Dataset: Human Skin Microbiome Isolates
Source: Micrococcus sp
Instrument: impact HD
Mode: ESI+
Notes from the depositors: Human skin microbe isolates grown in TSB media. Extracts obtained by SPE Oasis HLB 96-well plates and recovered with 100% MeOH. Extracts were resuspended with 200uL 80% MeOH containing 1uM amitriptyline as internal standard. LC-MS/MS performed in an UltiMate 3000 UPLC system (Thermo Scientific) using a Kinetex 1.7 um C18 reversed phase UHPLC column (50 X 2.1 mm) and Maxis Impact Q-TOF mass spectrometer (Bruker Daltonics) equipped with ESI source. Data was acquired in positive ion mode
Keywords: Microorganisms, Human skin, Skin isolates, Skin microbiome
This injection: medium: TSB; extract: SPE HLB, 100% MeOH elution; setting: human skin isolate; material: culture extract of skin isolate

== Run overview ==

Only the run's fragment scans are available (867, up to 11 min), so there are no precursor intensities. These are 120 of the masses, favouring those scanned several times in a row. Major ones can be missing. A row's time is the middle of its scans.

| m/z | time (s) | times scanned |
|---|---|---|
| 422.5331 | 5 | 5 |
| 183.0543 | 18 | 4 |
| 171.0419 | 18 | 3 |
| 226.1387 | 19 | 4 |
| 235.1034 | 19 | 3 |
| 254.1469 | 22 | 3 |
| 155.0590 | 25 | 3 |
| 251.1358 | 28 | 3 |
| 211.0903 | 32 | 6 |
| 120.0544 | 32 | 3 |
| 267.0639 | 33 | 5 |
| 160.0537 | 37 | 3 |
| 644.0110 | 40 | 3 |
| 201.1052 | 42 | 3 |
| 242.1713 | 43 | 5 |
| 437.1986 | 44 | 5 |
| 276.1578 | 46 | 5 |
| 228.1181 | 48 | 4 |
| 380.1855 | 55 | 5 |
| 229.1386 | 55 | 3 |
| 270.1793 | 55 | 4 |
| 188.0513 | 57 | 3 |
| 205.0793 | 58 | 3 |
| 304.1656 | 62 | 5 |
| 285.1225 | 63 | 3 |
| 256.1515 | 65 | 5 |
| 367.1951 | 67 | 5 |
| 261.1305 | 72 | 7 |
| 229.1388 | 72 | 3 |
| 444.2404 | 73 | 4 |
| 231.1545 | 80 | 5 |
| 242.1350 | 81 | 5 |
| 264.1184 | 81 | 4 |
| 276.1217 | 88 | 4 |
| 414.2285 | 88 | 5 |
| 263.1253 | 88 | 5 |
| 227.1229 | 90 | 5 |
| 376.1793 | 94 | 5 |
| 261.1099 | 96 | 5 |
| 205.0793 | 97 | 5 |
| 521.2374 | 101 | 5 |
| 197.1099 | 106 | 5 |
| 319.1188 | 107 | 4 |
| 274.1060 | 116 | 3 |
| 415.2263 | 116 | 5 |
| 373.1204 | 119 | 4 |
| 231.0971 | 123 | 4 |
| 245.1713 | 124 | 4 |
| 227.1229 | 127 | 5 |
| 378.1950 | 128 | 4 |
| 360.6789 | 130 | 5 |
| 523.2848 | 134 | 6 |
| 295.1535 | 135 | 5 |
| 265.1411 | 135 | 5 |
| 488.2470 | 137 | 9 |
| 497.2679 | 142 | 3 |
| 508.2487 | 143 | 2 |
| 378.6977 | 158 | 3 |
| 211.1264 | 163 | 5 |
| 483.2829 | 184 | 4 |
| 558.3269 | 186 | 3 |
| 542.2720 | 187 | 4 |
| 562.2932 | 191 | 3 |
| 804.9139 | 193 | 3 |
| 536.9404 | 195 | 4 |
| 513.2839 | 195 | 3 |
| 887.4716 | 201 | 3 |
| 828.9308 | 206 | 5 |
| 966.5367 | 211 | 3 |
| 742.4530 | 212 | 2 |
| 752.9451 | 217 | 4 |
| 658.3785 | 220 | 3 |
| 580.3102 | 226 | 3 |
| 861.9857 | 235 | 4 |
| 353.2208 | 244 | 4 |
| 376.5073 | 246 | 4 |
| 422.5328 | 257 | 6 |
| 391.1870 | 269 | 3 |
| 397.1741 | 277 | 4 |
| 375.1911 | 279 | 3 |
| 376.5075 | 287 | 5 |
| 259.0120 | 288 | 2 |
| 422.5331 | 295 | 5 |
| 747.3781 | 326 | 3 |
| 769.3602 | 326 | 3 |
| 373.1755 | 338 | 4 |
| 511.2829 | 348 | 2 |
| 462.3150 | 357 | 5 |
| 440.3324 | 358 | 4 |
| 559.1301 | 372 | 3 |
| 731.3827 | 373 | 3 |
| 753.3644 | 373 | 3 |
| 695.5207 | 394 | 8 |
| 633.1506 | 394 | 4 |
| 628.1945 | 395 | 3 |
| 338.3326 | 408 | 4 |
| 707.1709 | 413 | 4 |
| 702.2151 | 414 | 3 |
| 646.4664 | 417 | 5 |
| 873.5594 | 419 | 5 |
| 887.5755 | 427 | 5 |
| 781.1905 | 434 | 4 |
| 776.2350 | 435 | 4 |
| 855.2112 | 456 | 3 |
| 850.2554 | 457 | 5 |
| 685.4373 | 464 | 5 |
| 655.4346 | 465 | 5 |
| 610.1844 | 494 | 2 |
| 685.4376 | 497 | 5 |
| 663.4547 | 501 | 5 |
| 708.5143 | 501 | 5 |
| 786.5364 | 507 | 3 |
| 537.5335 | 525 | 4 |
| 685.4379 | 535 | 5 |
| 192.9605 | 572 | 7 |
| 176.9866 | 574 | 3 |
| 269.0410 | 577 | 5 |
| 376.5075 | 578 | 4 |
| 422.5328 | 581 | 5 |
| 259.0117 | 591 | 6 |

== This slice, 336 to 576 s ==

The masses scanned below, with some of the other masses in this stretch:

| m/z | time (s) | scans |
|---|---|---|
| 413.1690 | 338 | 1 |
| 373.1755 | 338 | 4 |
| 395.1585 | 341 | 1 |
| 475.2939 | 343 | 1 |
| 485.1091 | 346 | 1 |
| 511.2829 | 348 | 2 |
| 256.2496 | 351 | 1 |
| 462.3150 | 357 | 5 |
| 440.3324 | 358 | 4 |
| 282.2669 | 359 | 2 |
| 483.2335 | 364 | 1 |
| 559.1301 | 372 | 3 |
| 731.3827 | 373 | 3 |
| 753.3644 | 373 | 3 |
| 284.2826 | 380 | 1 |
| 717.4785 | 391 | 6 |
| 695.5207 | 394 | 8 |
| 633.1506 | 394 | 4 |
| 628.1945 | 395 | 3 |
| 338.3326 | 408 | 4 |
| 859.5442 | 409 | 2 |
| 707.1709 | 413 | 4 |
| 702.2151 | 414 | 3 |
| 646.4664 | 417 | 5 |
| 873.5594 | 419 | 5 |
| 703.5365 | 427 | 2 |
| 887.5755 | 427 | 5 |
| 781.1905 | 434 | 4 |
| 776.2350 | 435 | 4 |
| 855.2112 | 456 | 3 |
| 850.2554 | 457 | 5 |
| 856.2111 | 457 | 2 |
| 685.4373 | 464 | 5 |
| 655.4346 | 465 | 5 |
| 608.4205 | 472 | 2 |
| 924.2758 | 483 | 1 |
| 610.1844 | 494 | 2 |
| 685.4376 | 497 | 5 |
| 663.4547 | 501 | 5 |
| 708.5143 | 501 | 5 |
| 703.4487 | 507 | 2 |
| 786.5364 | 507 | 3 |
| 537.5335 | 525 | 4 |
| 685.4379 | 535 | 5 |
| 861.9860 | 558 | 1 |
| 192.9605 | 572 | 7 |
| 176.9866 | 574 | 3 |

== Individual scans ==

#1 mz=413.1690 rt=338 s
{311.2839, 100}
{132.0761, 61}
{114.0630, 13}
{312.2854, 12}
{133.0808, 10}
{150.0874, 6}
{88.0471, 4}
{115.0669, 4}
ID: Ion formula probably C20H26N2NaO6+. This ion alone may not settle the call. Much of the strong signal is not assigned to this ion.

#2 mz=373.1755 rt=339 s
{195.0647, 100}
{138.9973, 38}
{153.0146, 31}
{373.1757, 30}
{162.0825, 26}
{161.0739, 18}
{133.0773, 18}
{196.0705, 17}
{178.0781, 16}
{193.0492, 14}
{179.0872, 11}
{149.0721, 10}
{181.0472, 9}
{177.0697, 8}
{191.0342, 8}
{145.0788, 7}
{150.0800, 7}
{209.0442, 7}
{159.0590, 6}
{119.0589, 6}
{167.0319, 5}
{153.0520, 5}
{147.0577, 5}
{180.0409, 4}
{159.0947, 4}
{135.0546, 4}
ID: Ion formula probably C20H25N2O5+. This ion alone may not settle the call.

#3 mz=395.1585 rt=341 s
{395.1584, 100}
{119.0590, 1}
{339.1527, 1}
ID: Ion formula probably C20H24N2NaO5+. This scan alone may not settle the call.
Peak assignments: 119.0590 C5H8N2Na+ | 395.1584 C20H24N2NaO5+ precursor

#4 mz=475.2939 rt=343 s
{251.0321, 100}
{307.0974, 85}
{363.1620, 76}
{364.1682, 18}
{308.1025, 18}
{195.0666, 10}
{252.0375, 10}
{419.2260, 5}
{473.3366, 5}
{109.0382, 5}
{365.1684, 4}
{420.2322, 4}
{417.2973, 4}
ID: Ion formula probably C26H35N8O+. This ion alone may not settle the call. Much of the strong signal is not assigned to this ion.

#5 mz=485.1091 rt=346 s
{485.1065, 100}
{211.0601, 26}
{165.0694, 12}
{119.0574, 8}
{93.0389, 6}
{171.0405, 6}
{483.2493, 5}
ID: Likely siloxane background ion. This scan alone may not settle the call.

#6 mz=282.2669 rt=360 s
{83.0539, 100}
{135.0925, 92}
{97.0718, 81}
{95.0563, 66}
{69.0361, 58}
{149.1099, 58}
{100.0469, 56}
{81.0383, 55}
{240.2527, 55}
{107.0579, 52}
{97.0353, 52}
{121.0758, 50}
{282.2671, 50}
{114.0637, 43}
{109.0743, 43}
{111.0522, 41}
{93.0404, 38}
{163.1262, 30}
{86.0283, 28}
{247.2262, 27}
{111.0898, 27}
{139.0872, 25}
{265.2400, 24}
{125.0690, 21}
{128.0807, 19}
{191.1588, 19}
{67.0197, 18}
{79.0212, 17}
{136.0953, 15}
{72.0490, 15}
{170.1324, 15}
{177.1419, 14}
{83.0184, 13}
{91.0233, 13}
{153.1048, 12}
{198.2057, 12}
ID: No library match. No confident formula. Mass differences fit NH3 to 265.2400.

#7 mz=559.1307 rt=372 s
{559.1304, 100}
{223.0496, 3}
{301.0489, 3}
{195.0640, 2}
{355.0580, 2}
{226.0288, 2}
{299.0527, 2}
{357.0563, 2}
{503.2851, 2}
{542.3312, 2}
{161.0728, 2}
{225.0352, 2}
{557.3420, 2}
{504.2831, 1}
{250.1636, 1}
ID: Ion formula probably C26H25ClN6NaO3S+. This scan alone may not settle the call.
Peak assignments: 161.0728 C8H14ClO+ | 299.0527 C20H11OS+ | 559.1304 C26H25ClN6NaO3S+ precursor
Possible structures for C26H25ClN6O3S [M+Na]+ (probability): N#CCCN(C1CCCC1)S(=O)(=O)c1ccc(Nc2ncc3c(n2)-c2ccc(Cl)cc2NC(=O)C3)cc1 8% | [C-]#[N+]CCN(C1CCCC1)S(=O)(=O)c1ccc(Nc2ncc3c(n2)-c2ccc(Cl)cc2NC(=O)C3)cc1 3% | none of these 89%

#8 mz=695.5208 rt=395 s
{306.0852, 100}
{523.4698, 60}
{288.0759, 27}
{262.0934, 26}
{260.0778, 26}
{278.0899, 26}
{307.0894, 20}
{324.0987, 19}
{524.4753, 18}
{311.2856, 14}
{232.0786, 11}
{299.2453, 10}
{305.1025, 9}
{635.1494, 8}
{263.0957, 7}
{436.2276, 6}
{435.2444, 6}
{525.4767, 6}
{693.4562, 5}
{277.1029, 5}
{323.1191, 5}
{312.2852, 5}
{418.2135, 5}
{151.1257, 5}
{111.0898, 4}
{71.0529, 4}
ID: Ion formula probably C37H76O9P+. This scan alone may not settle the call.

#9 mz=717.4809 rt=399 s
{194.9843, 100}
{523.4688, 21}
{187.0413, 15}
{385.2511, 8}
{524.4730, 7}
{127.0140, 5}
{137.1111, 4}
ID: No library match. Formula candidates: C35H71N2NaO9P+, score 0.09.

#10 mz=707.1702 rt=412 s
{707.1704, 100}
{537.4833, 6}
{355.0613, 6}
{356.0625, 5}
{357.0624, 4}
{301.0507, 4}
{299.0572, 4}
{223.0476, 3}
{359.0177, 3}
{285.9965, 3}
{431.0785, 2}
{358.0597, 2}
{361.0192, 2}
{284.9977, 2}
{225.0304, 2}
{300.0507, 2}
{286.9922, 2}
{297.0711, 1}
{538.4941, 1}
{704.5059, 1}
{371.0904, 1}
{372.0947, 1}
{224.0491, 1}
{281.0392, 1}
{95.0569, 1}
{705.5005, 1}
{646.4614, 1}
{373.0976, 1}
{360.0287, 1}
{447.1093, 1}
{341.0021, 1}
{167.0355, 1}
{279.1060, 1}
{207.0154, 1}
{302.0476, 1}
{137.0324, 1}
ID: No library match. No confident formula.

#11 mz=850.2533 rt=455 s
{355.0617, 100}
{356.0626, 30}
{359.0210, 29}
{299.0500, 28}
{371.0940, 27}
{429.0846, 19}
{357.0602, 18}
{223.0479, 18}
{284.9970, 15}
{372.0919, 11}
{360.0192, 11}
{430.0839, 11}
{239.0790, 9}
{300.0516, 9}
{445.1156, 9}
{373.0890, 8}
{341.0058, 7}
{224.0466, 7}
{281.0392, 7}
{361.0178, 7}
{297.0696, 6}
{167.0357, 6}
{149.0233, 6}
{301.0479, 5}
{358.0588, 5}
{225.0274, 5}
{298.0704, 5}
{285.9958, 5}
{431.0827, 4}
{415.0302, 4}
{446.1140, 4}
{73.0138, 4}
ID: Ion formula probably C42H44NO18+. This ion alone may not settle the call.
Peak assignments: 149.0233 C8H5O3+ | 223.0479 C10H9NO5+• | 284.9970 C6H7NO12+• | 298.0704 C16H12NO5+ | 357.0602 C18H13O8+ | 360.0192 C12H10NO12+ | 361.0178 C16H9O10+ | 372.0919 C15H18NO10+ | 415.0302 C19H11O11+ | 429.0846 C24H15NO7+• | 431.0827 C17H19O13+ | 446.1140 C14H24NO15+

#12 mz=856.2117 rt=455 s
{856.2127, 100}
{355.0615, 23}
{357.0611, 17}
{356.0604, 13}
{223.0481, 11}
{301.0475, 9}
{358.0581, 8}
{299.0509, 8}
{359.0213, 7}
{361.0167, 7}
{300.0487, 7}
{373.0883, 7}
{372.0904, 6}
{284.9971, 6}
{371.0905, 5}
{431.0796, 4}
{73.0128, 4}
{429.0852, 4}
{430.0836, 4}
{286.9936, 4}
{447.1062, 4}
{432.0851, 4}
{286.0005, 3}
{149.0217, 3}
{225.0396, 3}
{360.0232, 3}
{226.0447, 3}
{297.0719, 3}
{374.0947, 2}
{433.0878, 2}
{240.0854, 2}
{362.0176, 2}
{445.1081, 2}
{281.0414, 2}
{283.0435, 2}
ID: Ion formula probably C42H40NaO18+. The selected precursor is its M+1 isotope peak.

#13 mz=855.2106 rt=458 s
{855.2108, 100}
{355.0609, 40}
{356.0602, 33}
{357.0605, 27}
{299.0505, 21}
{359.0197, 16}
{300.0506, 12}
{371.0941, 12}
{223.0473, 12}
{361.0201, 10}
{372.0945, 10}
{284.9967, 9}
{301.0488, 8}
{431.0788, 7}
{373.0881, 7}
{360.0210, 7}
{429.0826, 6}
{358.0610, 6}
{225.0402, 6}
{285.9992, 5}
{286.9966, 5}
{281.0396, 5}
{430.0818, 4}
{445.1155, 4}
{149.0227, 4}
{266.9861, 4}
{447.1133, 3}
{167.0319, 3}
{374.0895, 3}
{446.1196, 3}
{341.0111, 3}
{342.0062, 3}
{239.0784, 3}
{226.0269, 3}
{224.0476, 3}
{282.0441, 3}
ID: Ion formula probably C42H40NaO18+. This scan alone may not settle the call.
Peak assignments: 149.0227 C8H5O3+ | 167.0319 C6H8NaO4+ | 225.0402 C10H9O6+ | 341.0111 C11H10NaO11+ | 357.0605 C18H13O8+ | 361.0201 C16H9O10+ | 371.0941 C14H20NaO10+ | 373.0881 C17H18NaO8+ | 429.0826 C21H17O10+ | 430.0818 C26H15NaO5+• | 431.0788 C15H20NaO13+ | 855.2108 C42H40NaO18+ precursor

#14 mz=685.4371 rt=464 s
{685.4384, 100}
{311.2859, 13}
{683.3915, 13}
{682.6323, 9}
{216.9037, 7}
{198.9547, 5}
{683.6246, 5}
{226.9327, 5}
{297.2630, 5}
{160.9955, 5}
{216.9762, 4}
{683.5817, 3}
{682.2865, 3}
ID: Ion formula probably C42H63NaO4P+. This ion alone may not settle the call.

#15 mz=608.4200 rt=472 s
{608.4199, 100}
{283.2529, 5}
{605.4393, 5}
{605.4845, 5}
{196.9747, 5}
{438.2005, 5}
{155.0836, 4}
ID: Ion formula probably C31H64NO6P2+. This scan alone may not settle the call.

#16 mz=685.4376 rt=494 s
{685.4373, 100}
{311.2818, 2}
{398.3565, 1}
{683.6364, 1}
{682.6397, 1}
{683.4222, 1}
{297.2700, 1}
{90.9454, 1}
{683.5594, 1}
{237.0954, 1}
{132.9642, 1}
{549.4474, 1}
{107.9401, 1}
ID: The ion is C42H63NaO4P+. This ion alone may not settle the call.

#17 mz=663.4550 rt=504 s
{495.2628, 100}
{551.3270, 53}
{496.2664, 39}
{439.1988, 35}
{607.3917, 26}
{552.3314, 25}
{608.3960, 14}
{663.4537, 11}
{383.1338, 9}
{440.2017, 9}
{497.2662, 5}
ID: Putatively Tris(2,4-di-tert-butylphenyl)phosphate (C42H63O4P, [M+H]+): CC(C)(C)c1ccc(OP(=O)(Oc2ccc(C(C)(C)C)cc2C(C)(C)C)Oc2ccc(C(C)(C)C)cc2C(C)(C)C)c(C(C)(C)C)c1. (Organic acids and derivatives > Organic phosphoric acids and derivatives).
Peak assignments: 551.3270 C34H48O4P+ | 607.3917 C38H56O4P+ | 663.4537 C42H64O4P+ precursor

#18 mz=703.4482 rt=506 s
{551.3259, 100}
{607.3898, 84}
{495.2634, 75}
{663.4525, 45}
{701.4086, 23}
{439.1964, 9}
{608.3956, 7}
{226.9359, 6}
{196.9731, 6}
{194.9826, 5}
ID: Ion formula probably C42H65NaO5P+.
Peak assignments: 194.9826 C6H5NaO4P+ | 495.2634 C28H41NaO4P+ | 551.3259 C32H49NaO4P+

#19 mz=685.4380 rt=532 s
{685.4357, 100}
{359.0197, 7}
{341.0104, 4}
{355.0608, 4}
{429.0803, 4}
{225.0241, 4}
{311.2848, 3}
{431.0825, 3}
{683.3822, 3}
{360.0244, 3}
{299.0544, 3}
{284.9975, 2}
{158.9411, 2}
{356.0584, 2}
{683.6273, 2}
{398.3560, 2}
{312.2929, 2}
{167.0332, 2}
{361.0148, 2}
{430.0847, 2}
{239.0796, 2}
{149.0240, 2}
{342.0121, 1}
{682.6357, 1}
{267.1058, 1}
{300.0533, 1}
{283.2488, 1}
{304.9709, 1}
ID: Ion formula probably C42H63NaO4P+. This ion alone may not settle the call.

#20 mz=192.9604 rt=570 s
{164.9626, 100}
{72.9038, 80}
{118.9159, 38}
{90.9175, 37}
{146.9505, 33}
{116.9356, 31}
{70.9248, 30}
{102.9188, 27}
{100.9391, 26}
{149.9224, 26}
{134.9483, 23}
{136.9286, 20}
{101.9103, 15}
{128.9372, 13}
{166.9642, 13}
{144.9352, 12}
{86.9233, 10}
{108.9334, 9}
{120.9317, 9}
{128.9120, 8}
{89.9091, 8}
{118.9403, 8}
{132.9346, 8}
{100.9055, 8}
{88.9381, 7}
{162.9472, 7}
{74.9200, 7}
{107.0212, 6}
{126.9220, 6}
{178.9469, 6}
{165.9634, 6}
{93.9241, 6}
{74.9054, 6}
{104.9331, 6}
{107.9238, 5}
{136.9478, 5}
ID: Likely inorganic or metal-containing ion.

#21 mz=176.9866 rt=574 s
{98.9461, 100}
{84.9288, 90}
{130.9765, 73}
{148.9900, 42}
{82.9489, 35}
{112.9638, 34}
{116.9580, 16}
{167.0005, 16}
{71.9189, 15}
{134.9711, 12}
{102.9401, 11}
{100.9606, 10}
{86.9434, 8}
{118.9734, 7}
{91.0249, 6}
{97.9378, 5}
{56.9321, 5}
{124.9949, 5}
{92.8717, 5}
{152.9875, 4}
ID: Likely inorganic or metal-containing ion.

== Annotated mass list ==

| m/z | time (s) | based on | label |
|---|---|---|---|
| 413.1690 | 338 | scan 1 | tentatively C20H26N2NaO6+ (the spectrum may be mixed) |
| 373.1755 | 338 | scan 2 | tentatively C20H25N2O5+ |
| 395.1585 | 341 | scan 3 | tentatively C20H24N2NaO5+ |
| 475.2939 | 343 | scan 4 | tentatively C26H35N8O+ (the spectrum may be mixed) |
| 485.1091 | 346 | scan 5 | probably a siloxane background ion |
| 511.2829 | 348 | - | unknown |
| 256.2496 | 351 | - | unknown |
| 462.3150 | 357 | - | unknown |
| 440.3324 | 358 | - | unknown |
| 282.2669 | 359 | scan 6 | unknown |
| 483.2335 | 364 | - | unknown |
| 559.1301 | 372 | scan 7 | tentatively C26H25ClN6NaO3S+ |
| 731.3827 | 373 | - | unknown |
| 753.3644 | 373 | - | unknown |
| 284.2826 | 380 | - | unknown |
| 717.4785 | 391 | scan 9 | unknown |
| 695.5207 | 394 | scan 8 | tentatively C37H76O9P+ |
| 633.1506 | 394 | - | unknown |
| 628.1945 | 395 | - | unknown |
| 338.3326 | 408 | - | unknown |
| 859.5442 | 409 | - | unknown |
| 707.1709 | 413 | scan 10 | unknown |
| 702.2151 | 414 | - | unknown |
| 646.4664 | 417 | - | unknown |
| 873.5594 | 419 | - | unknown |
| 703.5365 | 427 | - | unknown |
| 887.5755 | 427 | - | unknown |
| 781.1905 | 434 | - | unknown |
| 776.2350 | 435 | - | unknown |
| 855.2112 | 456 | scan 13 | tentatively C42H40NaO18+ |
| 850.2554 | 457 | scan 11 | tentatively C42H44NO18+ |
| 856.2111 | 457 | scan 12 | perhaps an isotope peak of C42H40NaO18+ |
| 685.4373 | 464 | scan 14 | tentatively C42H63NaO4P+ |
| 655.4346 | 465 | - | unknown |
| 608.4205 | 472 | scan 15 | tentatively C31H64NO6P2+ |
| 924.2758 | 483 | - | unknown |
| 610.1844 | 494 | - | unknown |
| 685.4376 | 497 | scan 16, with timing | probably [M+Na]+ of the molecule that gives 663.4547 (putatively Tris(2,4-di-tert-butylphenyl)phosphate), usually a lab contaminant |
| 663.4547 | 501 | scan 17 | putatively Tris(2,4-di-tert-butylphenyl)phosphate, C42H63O4P [M+H]+, usually a lab contaminant |
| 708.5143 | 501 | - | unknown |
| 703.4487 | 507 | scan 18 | tentatively C42H65NaO5P+ |
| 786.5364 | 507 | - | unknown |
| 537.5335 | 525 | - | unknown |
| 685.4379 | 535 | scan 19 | tentatively C42H63NaO4P+ |
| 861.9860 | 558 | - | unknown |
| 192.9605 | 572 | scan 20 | probably an inorganic or metal-containing ion |
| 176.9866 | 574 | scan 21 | probably an inorganic or metal-containing ion |

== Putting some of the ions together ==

- At 501 s, 2 masses probably come from one molecule, putatively Tris(2,4-di-tert-butylphenyl)phosphate (C42H63O4P), usually a lab contaminant: 663.4547 [M+H]+ and 685.4376 [M+Na]+.